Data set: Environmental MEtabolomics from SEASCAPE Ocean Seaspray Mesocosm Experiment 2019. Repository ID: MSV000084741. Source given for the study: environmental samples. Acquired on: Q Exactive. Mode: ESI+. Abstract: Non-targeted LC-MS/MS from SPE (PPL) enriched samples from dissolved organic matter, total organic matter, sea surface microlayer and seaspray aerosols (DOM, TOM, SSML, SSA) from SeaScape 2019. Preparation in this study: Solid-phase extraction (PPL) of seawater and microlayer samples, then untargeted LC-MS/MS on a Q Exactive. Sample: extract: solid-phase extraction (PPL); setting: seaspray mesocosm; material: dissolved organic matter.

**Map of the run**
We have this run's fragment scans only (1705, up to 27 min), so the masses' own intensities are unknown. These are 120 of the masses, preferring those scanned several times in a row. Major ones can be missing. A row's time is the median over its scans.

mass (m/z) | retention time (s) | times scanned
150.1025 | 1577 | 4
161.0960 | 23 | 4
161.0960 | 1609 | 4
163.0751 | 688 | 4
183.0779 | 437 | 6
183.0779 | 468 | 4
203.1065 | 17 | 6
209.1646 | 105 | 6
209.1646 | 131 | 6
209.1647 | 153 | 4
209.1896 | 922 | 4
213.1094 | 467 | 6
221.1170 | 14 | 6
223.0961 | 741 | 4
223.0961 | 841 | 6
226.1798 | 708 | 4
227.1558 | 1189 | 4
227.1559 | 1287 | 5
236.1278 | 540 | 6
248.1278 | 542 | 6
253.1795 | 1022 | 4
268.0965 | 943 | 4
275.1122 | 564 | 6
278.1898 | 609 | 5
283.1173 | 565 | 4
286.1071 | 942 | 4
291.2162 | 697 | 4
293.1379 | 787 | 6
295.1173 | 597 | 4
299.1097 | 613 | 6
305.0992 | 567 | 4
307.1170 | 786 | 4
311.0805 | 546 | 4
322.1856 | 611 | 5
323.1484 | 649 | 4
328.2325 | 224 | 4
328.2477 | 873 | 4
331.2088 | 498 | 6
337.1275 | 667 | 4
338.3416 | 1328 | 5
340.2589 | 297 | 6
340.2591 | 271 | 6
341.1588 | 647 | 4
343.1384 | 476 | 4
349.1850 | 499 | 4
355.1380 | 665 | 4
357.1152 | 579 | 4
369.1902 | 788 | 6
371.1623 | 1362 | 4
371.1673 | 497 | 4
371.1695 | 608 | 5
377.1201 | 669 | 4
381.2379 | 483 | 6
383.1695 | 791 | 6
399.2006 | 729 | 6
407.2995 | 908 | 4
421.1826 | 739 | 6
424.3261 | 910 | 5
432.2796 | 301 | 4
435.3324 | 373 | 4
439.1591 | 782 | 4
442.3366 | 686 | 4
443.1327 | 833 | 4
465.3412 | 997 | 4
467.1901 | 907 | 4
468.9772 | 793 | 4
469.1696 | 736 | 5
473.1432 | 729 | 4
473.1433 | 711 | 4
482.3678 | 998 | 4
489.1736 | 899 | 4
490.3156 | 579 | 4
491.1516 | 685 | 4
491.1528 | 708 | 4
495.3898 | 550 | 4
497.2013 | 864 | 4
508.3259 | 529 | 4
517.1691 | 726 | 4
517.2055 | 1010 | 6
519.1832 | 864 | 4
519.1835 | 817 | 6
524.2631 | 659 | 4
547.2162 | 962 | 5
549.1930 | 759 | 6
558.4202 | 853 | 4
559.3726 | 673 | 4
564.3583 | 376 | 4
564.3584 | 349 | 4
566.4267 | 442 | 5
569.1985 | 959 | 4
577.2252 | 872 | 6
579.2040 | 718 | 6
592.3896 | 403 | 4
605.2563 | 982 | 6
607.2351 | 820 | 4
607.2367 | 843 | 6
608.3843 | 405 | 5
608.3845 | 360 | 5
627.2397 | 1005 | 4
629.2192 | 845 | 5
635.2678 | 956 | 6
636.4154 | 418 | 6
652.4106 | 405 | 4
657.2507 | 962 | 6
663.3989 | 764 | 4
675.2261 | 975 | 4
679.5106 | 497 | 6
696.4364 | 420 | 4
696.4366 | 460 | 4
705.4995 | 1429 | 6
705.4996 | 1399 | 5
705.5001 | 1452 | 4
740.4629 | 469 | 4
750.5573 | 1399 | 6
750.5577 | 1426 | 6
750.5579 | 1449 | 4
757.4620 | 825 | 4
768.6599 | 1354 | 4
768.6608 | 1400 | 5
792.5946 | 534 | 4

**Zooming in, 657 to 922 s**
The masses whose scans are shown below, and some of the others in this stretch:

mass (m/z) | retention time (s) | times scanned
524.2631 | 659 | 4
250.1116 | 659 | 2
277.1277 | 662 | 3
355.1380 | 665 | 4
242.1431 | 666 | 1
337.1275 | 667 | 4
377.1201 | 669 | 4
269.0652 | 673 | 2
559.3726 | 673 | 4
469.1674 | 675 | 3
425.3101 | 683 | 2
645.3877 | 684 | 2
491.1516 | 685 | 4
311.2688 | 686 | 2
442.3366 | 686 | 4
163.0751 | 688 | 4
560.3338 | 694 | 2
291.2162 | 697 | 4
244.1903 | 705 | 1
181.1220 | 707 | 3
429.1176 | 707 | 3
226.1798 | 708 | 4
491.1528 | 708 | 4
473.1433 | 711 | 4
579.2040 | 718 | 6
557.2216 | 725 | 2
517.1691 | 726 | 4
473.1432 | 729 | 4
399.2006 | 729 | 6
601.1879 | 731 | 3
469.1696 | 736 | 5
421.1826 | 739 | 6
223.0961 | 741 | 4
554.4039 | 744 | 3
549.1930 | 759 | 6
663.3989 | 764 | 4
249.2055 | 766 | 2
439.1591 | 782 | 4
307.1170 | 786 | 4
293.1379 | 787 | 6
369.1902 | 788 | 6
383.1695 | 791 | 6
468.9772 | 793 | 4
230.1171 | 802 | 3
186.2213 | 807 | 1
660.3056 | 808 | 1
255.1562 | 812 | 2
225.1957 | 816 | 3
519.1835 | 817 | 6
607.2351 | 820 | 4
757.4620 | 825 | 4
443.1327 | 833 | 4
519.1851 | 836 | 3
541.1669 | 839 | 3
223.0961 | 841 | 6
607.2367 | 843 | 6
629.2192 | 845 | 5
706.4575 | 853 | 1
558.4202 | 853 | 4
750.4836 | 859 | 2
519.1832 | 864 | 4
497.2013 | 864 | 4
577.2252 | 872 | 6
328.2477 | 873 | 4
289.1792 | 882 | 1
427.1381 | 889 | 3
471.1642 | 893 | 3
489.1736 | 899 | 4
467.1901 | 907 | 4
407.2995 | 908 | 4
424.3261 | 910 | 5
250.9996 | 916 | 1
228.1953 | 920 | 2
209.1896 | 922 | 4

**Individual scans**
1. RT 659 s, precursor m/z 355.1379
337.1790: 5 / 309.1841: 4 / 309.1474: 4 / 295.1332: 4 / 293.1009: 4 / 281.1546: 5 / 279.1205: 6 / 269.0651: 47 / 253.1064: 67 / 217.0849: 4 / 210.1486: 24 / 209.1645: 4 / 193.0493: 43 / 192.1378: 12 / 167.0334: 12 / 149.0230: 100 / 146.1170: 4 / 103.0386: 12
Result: Ion C17H23O8+, likely [M+H]+ of C17H22O8; structure open. Estimated probability 0.86.
Fragment ions: 293.1009: C15H17O6+ (C2H6O2 lost) | 269.0651: C12H13O7+ (C5H10O lost) | 253.1064: C13H17O5+ | 217.0849: C13H13O3+ | 193.0493: C10H9O4+ | 167.0334: C8H7O4+ | 149.0230: C8H5O3+ | 103.0386: C4H7O3+

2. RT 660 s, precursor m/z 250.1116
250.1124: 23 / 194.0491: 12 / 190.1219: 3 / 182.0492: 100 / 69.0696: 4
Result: Likely N-(3-methylbut-2-enyl)-2-methylsulfanyl-7H-purin-6-amine, CSc1nc(NCC=C(C)C)c2[nH]cnc2n1 (C11H15N5S, [M+H]+). Estimated probability 0.75.
Fragment ions: 250.1124: C11H16N5S+ (precursor) | 194.0491: C7H8N5S+ (C4H8 lost) | 182.0492: C6H8N5S+ (C5H8 lost) | 69.0696: C5H9+
Ranked candidates for C11H15N5S [M+H]+: 0.75 N-(3-methylbut-2-enyl)-2-methylsulfanyl-7H-purin-6-amine, CSc1nc(NCC=C(C)C)c2[nH]cnc2n1 | 0.25 none of these

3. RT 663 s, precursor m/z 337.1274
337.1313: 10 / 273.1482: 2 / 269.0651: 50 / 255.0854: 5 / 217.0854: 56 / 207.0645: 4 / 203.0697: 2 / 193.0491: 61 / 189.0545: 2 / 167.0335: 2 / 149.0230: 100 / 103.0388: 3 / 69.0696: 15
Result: Elutes with scan 1, and the two masses fit one molecule, C17H22O8, as [M+H]+ there and [M+H-H2O]+ here. The ion is then C17H21O7+.
Fragment ions: 337.1313: C17H21O7+ (precursor) | 269.0651: C12H13O7+ (C5H8 lost) | 255.0854: C12H15O6+ (C5H6O lost) | 217.0854: C13H13O3+ | 193.0491: C10H9O4+ | 149.0230: C8H5O3+ | 69.0696: C5H9+

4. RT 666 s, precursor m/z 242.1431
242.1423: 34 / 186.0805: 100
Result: Likely Terbutryn, CCNc1nc(NC(C)(C)C)nc(SC)n1 (C10H19N5S, [M+H]+). Estimated probability 0.90. Class: Triazines. A better scan would help confirm this.
Fragment ions: 242.1423: C10H20N5S+ (precursor) | 186.0805: C6H12N5S+ (C4H8 lost)
Ranked candidates for C10H19N5S [M+H]+: 0.90 Terbutryn, CCNc1nc(NC(C)(C)C)nc(SC)n1 | 0.10 none of these

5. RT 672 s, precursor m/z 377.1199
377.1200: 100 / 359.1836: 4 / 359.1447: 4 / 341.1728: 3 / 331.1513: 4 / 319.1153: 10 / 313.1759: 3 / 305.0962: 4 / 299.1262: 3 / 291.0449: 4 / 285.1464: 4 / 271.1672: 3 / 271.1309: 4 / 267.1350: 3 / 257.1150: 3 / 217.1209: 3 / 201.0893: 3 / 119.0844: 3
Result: This mass peaks at the same time as that of scan 1, and the two masses fit one molecule, C17H22O8, as [M+H]+ there and [M+Na]+ here. The ion is then C17H22NaO8+.

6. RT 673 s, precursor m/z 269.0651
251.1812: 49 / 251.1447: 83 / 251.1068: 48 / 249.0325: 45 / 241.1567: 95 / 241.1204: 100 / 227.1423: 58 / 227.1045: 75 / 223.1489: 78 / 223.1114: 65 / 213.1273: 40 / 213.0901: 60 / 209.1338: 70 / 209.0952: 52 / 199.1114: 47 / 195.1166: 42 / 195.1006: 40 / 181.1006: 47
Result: Best ion formula, uncertain: C12H13O7+. A better scan would help confirm this.

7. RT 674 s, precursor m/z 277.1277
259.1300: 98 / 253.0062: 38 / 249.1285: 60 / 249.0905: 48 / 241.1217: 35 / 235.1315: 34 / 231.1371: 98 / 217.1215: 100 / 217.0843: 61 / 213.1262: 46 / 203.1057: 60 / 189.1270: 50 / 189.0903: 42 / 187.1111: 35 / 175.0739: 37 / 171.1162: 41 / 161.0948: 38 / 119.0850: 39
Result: Best ion formula, uncertain: C12H21O7+. The call may need more than this one scan.

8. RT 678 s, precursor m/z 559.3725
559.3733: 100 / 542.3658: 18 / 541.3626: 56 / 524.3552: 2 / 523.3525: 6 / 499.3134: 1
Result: Best ion formula, uncertain: C32H51N2O6+. Estimated probability 0.57.
Fragment ions: 559.3733: C32H51N2O6+ (precursor) | 541.3626: C32H49N2O5+ (H2O lost) | 523.3525: C32H47N2O4+ (2 H2O lost)
Ranked candidates for C32H50N2O6 [M+H]+: 0.12 CC1CC(C)CC(C)C(O)C(C#N)=CC=CCC(C2CCCC2C(=O)N2CCOCC2)OC(=O)CC(O)C(C)C1 | 0.04 CC1(C)CC(C(CC(=O)O)NC(=O)CON=C2C=C3CCC4C(CCC5(C)C4CCC5(C)O)C3(C)CC2)CCO1 | 0.84 none of these

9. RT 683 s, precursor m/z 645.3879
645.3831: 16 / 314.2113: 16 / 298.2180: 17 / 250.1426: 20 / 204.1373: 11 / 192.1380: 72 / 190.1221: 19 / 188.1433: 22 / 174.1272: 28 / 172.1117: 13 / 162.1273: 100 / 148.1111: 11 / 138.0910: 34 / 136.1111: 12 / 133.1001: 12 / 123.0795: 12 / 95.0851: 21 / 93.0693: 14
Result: Fragments with one fitting formula: 174.1272 C12H16N+, 172.1117 C12H14N+, 162.1273 C11H16N+, 138.0910 C8H12NO+, 95.0851 C7H11+, 93.0693 C7H9+.

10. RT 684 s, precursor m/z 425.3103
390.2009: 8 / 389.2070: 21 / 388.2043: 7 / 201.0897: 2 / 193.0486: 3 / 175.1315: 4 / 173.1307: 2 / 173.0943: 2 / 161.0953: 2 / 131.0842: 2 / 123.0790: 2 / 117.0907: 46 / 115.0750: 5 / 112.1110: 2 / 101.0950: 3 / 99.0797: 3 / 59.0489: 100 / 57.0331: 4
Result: Likely PPG (7), CC(O)COC(C)COC(C)COC(C)COC(C)COC(C)COC(C)CO (C21H44O8, [M+H]+). Estimated probability 0.86.
Fragment ions: 117.0907: C6H13O2+ | 115.0750: C6H11O2+ | 59.0489: C3H7O+ | 57.0331: C3H5O+
Ranked candidates for C21H44O8 [M+H]+: 0.86 PPG (7), CC(O)COC(C)COC(C)COC(C)COC(C)COC(C)COC(C)CO | 0.14 none of these

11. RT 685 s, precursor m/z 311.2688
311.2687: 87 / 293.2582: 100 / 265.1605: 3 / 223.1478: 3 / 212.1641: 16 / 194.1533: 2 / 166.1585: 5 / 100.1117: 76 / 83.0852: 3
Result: [M+H]+ of C18H34N2O2; best candidate, uncertain: 1,8-diazacycloicosane-9,20-dione, O=C1CCCCCCCCCCC(=O)NCCCCCCN1. Estimated probability 0.52.
Fragment ions: 311.2687: C18H35N2O2+ (precursor) | 293.2582: C18H33N2O+ (H2O lost) | 212.1641: C12H22NO2+ (C6H13N lost) | 166.1585: C11H20N+ | 100.1117: C6H14N+
Ranked candidates for C18H34N2O2 [M+H]+: 0.52 1,8-diazacycloicosane-9,20-dione, O=C1CCCCCCCCCCC(=O)NCCCCCCN1 | 0.48 none of these

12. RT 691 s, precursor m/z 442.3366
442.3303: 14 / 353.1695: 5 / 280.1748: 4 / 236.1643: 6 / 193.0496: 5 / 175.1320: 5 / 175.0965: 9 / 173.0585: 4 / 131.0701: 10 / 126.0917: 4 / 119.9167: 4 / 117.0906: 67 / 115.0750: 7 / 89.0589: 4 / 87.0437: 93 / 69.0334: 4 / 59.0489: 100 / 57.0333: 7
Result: Elutes with scan 10, and together they fit one molecule, C21H44O8, as [M+H]+ there and [M+NH4]+ here. [M+NH4]+ of C21H44O8; best candidate, uncertain: PPG (7), CC(O)COC(C)COC(C)COC(C)COC(C)COC(C)COC(C)CO. Estimated probability 0.67.
Fragment ions: 236.1643: C14H22NO2+ | 175.1320: C9H19O3+ | 175.0965: C8H15O4+ | 131.0701: C6H11O3+ | 117.0906: C6H13O2+ | 115.0750: C6H11O2+ | 89.0589: C4H9O2+ | 87.0437: C4H7O2+ | 69.0334: C4H5O+ | 59.0489: C3H7O+ | 57.0333: C3H5O+
Ranked candidates for C21H44O8 [M+NH4]+: 0.67 PPG (7), CC(O)COC(C)COC(C)COC(C)COC(C)COC(C)COC(C)CO | 0.03 OCCCOCCCOCCCOCCCOCCCOCCCOCCCO | 0.30 none of these

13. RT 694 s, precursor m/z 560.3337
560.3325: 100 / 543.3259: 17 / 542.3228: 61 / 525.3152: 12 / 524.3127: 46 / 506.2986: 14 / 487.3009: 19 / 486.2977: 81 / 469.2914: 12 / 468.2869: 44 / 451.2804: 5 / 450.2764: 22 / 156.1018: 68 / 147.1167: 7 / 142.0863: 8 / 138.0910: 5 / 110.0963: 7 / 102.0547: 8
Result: Formula candidates: C33H47NNaO5+ 0.11. Precursor loses H2O to 542.3228, 2 H2O to 524.3127. Fragments with one fitting formula: 156.1018 C8H14NO2+, 147.1167 C11H15+, 142.0863 C7H12NO2+, 138.0910 C8H12NO+, 110.0963 C7H12N+, 102.0547 C4H8NO2+.

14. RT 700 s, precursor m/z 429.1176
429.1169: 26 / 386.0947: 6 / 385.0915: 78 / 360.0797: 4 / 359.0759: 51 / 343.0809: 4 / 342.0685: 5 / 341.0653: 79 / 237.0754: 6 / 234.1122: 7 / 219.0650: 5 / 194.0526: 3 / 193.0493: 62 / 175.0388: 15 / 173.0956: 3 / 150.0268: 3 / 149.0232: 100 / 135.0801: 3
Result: Ion C22H21O9+, likely [M+H]+ of C22H20O9; structure open. Estimated probability 0.85.
Fragment ions: 429.1169: C22H21O9+ (precursor) | 385.0915: C20H17O8+ (C2H4O lost) | 359.0759: C18H15O8+ (C4H6O lost) | 341.0653: C18H13O7+ (C4H8O2 lost) | 237.0754: C12H13O5+ | 219.0650: C12H11O4+ | 193.0493: C10H9O4+ | 175.0388: C10H7O3+ | 149.0232: C8H5O3+
Ranked candidates for C22H20O9 [M+H]+: 0.27 O=C1OCCOCCOC(=O)c2cccc(c2)C(=O)OCCOC(=O)c2cccc1c2 | 0.27 O=C1OCCOCCOC(=O)c2ccc(cc2)C(=O)OCCOC(=O)c2ccc1cc2 | 0.46 none of these

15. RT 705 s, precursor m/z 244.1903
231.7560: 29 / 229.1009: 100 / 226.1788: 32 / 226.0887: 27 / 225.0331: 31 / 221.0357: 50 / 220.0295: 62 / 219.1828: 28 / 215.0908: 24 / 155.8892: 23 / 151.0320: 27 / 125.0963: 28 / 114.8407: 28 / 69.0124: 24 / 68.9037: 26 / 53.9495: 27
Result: Best ion formula, uncertain: C13H26NO3+.

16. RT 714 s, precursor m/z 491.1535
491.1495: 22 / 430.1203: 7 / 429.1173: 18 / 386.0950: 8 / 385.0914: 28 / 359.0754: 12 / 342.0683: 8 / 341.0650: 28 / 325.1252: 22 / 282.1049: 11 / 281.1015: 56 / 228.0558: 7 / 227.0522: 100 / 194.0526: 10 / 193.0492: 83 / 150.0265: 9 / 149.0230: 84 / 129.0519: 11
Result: Ion formula C24H27O11+; adduct and structure open. Estimated probability 0.96. Class: Carboxylic acids and derivatives. A better scan would help confirm this.
Fragment ions: 491.1495: C24H27O11+ (precursor) | 429.1173: C22H21O9+ (C2H6O2 lost) | 385.0914: C20H17O8+ | 359.0754: C18H15O8+ | 341.0650: C18H13O7+ | 281.1015: C14H17O6+ | 193.0492: C10H9O4+ | 149.0230: C8H5O3+

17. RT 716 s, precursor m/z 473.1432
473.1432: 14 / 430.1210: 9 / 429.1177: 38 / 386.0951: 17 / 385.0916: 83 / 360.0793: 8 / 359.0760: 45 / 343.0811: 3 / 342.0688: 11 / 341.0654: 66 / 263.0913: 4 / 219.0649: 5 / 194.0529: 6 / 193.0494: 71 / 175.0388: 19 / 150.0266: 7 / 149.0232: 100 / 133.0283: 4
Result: Tentatively O=C1OCCOCCOC(=O)c2cccc(c2)C(=O)OCCOCCOC(=O)c2cccc1c2 or a related isomer (C24H24O10, [M+H]+). Estimated probability 0.52. Class: Carboxylic acids and derivatives.
Fragment ions: 473.1432: C24H25O10+ (precursor) | 429.1177: C22H21O9+ (C2H4O lost) | 385.0916: C20H17O8+ (C4H8O2 lost) | 359.0760: C18H15O8+ | 341.0654: C18H13O7+ | 263.0913: C14H15O5+ | 219.0649: C12H11O4+ | 193.0494: C10H9O4+ | 175.0388: C10H7O3+ | 149.0232: C8H5O3+

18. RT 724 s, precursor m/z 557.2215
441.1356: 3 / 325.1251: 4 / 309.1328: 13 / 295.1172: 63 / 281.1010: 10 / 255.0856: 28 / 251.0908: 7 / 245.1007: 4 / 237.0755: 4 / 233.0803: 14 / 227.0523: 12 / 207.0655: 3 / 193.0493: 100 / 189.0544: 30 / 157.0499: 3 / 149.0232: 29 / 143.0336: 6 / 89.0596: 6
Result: Best ion formula, uncertain: C26H37O13+. This ion alone may not settle the call. Estimated probability 0.52.
Fragment ions: 309.1328: C16H21O6+ | 295.1172: C15H19O6+ | 281.1010: C14H17O6+ | 255.0856: C12H15O6+ | 251.0908: C13H15O5+ | 233.0803: C13H13O4+ | 193.0493: C10H9O4+ | 189.0544: C11H9O3+ | 149.0232: C8H5O3+ | 143.0336: C6H7O4+ | 89.0596: C4H9O2+

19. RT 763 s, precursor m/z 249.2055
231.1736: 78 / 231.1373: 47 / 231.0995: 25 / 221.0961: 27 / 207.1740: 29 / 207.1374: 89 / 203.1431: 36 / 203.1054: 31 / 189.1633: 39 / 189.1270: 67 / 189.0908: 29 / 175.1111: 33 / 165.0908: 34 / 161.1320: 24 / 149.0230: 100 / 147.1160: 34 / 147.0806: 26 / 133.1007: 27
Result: Best ion formula, uncertain: C13H29O4+. The call may need more than this one scan.

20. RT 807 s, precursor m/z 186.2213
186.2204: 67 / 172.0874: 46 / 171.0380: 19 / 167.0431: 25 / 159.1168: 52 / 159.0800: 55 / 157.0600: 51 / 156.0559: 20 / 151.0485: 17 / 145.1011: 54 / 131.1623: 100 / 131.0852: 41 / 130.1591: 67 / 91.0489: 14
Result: Ion formula C12H28N+; adduct and structure open. Some main peaks are unassigned, so the spectrum may be mixed.

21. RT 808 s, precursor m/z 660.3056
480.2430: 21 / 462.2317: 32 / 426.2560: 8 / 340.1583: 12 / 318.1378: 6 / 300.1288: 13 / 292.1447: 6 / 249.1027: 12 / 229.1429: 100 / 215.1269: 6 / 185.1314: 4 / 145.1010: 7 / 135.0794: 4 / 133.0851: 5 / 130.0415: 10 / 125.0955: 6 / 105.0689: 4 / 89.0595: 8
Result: Precursor loses C6H12O6 to 480.2430. Fragments with one fitting formula: 145.1010 C11H13+, 125.0955 C8H13O+, 89.0595 C4H9O2+.

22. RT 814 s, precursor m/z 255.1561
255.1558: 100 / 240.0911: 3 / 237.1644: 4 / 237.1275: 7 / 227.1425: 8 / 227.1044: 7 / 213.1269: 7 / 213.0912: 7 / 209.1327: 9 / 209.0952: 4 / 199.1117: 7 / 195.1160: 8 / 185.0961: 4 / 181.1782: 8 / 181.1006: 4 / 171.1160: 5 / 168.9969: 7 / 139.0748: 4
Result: Unknown.

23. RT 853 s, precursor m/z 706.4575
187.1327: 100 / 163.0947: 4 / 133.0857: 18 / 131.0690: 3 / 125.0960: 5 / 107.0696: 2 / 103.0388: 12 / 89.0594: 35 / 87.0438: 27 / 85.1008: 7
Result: Ion C32H68NO15+, likely [M+NH4]+ of C32H64O15; structure open. Estimated probability 0.84.
Fragment ions: 187.1327: C10H19O3+ | 133.0857: C6H13O3+ | 125.0960: C8H13O+ | 103.0388: C4H7O3+ | 89.0594: C4H9O2+ | 87.0438: C4H7O2+ | 85.1008: C6H13+
Ranked candidates for C32H64O15 [M+NH4]+: 0.19 O=C(CCCCCCCO)OCCOCCOCCOCCOCCOCCOCCOCCOCCOCCOCCOCCO (in silico) | 0.81 none of these

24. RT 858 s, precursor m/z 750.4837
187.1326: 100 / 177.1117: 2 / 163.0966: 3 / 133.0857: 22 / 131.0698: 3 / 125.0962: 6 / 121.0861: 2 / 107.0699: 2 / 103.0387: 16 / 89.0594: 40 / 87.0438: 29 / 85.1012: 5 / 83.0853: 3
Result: Best ion formula, uncertain: C34H72NO16+. Estimated probability 0.58.
Fragment ions: 187.1326: C10H19O3+ | 133.0857: C6H13O3+ | 125.0962: C8H13O+ | 103.0387: C4H7O3+ | 89.0594: C4H9O2+ | 87.0438: C4H7O2+ | 85.1012: C6H13+
Ranked candidates for C34H68O16 [M+NH4]+: 0.15 O=C(CCCCCCCO)OCCOCCOCCOCCOCCOCCOCCOCCOCCOCCOCCOCCOCCO (in silico) | 0.85 none of these

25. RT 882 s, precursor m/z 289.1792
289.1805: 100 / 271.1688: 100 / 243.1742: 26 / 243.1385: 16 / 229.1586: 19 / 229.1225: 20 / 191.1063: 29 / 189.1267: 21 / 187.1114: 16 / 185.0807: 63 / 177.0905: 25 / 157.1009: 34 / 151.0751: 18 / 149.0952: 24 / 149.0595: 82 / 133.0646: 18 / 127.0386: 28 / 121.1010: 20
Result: Ion C18H25O3+, likely [M+H]+ of C18H24O3; structure open. Estimated probability 0.86.
Fragment ions: 289.1805: C18H25O3+ (precursor) | 271.1688: C18H23O2+ (H2O lost) | 243.1742: C17H23O+ (CH2O2 lost) | 243.1385: C16H19O2+ (C2H6O lost) | 229.1586: C16H21O+ (C2H4O2 lost) | 229.1225: C15H17O2+ (C3H8O lost) | 191.1063: C12H15O2+ (C6H10O lost) | 189.1267: C13H17O+ | 187.1114: C13H15O+ | 177.0905: C11H13O2+ | 157.1009: C12H13+ | 151.0751: C9H11O2+ | 149.0952: C10H13O+ | 149.0595: C9H9O2+ | 133.0646: C9H9O+ | 127.0386: C6H7O3+ | 121.1010: C9H13+

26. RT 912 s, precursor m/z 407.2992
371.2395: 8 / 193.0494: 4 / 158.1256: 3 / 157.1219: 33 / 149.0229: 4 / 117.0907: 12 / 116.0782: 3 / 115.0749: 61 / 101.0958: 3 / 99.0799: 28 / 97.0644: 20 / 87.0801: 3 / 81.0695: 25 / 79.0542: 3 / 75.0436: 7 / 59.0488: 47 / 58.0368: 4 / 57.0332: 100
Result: [M+H]+ of C21H42O7; best candidate, uncertain: C=CCOCC(C)OCC(C)OCC(C)OCC(C)OCC(C)OCC(C)O. Estimated probability 0.55. Class: Organooxygen compounds.
Fragment ions: 157.1219: C9H17O2+ | 117.0907: C6H13O2+ | 115.0749: C6H11O2+ | 99.0799: C6H11O+ | 97.0644: C6H9O+ | 81.0695: C6H9+ | 75.0436: C3H7O2+ | 59.0488: C3H7O+ | 57.0332: C3H5O+
Ranked candidates for C21H42O7 [M+H]+: 0.55 C=CCOCC(C)OCC(C)OCC(C)OCC(C)OCC(C)OCC(C)O | 0.45 none of these

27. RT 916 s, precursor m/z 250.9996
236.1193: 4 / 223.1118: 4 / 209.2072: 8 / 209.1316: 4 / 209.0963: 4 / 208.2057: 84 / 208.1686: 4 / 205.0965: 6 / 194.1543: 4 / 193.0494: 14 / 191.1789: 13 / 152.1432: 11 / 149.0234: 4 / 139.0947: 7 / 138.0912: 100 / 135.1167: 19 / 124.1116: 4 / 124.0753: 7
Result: Unknown.

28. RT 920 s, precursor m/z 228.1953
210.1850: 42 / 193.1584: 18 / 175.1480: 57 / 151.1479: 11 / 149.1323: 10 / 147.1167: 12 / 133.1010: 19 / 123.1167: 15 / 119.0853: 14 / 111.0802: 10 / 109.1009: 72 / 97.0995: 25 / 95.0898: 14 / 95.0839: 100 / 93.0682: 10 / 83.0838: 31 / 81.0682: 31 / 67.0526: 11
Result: Ion formula C13H26NO2+; adduct and structure open. Estimated probability 1.00.
Fragment ions: 210.1850: C13H24NO+ (H2O lost) | 193.1584: C13H21O+ (H2O + NH3 lost) | 175.1480: C13H19+ (2 H2O + NH3 lost) | 151.1479: C11H19+ (C2H7NO2 lost) | 149.1323: C11H17+ | 147.1167: C11H15+ | 133.1010: C10H13+ | 123.1167: C9H15+ | 119.0853: C9H11+ | 111.0802: C7H11O+ | 109.1009: C8H13+

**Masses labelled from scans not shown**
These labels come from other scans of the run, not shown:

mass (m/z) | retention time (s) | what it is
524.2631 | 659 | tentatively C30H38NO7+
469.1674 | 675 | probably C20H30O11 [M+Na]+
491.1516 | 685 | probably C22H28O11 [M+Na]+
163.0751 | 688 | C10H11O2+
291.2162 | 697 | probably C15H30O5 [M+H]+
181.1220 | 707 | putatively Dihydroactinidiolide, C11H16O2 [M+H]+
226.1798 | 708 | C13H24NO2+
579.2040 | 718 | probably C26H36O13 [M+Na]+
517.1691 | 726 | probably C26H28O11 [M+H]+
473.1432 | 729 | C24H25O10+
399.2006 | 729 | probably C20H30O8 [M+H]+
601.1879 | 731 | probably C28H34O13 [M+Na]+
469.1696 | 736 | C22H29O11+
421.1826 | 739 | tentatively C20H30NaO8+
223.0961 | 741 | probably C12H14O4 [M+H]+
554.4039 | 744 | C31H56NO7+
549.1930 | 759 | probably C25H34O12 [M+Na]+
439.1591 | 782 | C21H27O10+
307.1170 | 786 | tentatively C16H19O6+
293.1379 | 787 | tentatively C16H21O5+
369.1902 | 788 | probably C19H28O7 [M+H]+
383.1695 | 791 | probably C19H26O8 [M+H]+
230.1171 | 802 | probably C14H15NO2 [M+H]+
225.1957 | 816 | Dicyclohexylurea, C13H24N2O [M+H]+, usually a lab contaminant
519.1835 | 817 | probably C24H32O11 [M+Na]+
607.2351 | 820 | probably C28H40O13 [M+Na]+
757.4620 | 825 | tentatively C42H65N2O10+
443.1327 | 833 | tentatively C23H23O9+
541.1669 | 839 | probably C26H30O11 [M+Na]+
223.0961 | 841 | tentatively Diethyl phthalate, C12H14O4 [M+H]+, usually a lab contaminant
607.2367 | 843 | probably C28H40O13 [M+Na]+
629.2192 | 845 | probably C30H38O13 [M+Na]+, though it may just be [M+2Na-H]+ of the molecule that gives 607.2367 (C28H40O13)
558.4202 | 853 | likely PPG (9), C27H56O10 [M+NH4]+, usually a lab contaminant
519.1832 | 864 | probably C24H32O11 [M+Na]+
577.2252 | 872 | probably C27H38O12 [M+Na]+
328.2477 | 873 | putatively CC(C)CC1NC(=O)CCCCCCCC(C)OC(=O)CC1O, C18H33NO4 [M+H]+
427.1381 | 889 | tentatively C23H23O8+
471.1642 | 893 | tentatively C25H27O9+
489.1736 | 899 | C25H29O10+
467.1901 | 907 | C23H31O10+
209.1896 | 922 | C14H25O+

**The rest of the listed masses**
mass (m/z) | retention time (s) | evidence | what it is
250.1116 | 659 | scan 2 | likely N-(3-methylbut-2-enyl)-2-methylsulfanyl-7H-purin-6-amine, C11H15N5S [M+H]+
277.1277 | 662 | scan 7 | tentatively C12H21O7+
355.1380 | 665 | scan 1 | probably C17H22O8 [M+H]+
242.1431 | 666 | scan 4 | likely Terbutryn, C10H19N5S [M+H]+
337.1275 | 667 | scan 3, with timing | probably [M+H-H2O]+ of the molecule that gives 355.1380 (C17H22O8)
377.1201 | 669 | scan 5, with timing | probably [M+Na]+ of the molecule that gives 355.1380 (C17H22O8)
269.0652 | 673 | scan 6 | tentatively C12H13O7+
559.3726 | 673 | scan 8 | tentatively C32H51N2O6+
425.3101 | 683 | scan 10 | likely PPG (7), C21H44O8 [M+H]+, usually a lab contaminant
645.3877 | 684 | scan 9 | unknown
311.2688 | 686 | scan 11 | tentatively 1,8-diazacycloicosane-9,20-dione, C18H34N2O2 [M+H]+, usually a lab contaminant
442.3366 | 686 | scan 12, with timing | probably [M+NH4]+ of the molecule that gives 425.3101 (likely PPG (7)), usually a lab contaminant
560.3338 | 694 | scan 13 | unknown
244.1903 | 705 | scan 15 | tentatively C13H26NO3+
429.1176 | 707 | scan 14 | probably C22H20O9 [M+H]+
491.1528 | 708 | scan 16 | probably C24H27O11+
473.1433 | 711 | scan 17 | tentatively O=C1OCCOCCOC(=O)c2cccc(c2)C(=O)OCCOCCOC(=O)c2cccc1c2 or an isomer, C24H24O10 [M+H]+, usually a lab contaminant
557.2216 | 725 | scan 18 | tentatively C26H37O13+
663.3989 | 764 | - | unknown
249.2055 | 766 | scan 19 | tentatively C13H29O4+
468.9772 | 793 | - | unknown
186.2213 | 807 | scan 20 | probably C12H28N+ (the spectrum may be mixed)
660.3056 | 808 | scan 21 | unknown
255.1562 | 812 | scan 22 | unknown
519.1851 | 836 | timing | probably [M+H]+ of the molecule that gives 541.1669 (C26H30O11)
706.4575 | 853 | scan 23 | probably C32H64O15 [M+NH4]+, in a PEG-type series, so probably a contaminant
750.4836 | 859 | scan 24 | tentatively C34H72NO16+, in a PEG-type series, so probably a contaminant
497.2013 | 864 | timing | probably [M+H]+ of the molecule that gives 519.1832 (C24H32O11)
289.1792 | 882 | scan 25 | probably C18H24O3 [M+H]+
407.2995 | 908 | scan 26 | tentatively C=CCOCC(C)OCC(C)OCC(C)OCC(C)OCC(C)OCC(C)O, C21H42O7 [M+H]+, usually a lab contaminant
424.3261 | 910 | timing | probably [M+NH4]+ of the molecule that gives 407.2995 (tentatively C=CCOCC(C)OCC(C)OCC(C)OCC(C)OCC(C)OCC(C)O), usually a lab contaminant
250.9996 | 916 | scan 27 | unknown
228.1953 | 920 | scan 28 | C13H26NO2+

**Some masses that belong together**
- At 665 s, 3 masses probably come from one molecule, C17H22O8: 355.1380 [M+H]+, 377.1201 [M+Na]+ and 337.1275 [M+H-H2O]+.
- At 683 s, 2 masses probably come from one molecule, likely PPG (7) (C21H44O8), usually a lab contaminant: 425.3101 [M+H]+ and 442.3366 [M+NH4]+.
- At 839 s, 2 masses probably come from one molecule, C26H30O11: 541.1669 [M+Na]+ and 519.1851 [M+H]+.
- At 864 s, 2 masses probably come from one molecule, C24H32O11: 519.1832 [M+Na]+ and 497.2013 [M+H]+.
- At 908 s, 2 masses probably come from one molecule, tentatively C=CCOCC(C)OCC(C)OCC(C)OCC(C)OCC(C)OCC(C)O (C21H42O7), usually a lab contaminant: 407.2995 [M+H]+ and 424.3261 [M+NH4]+.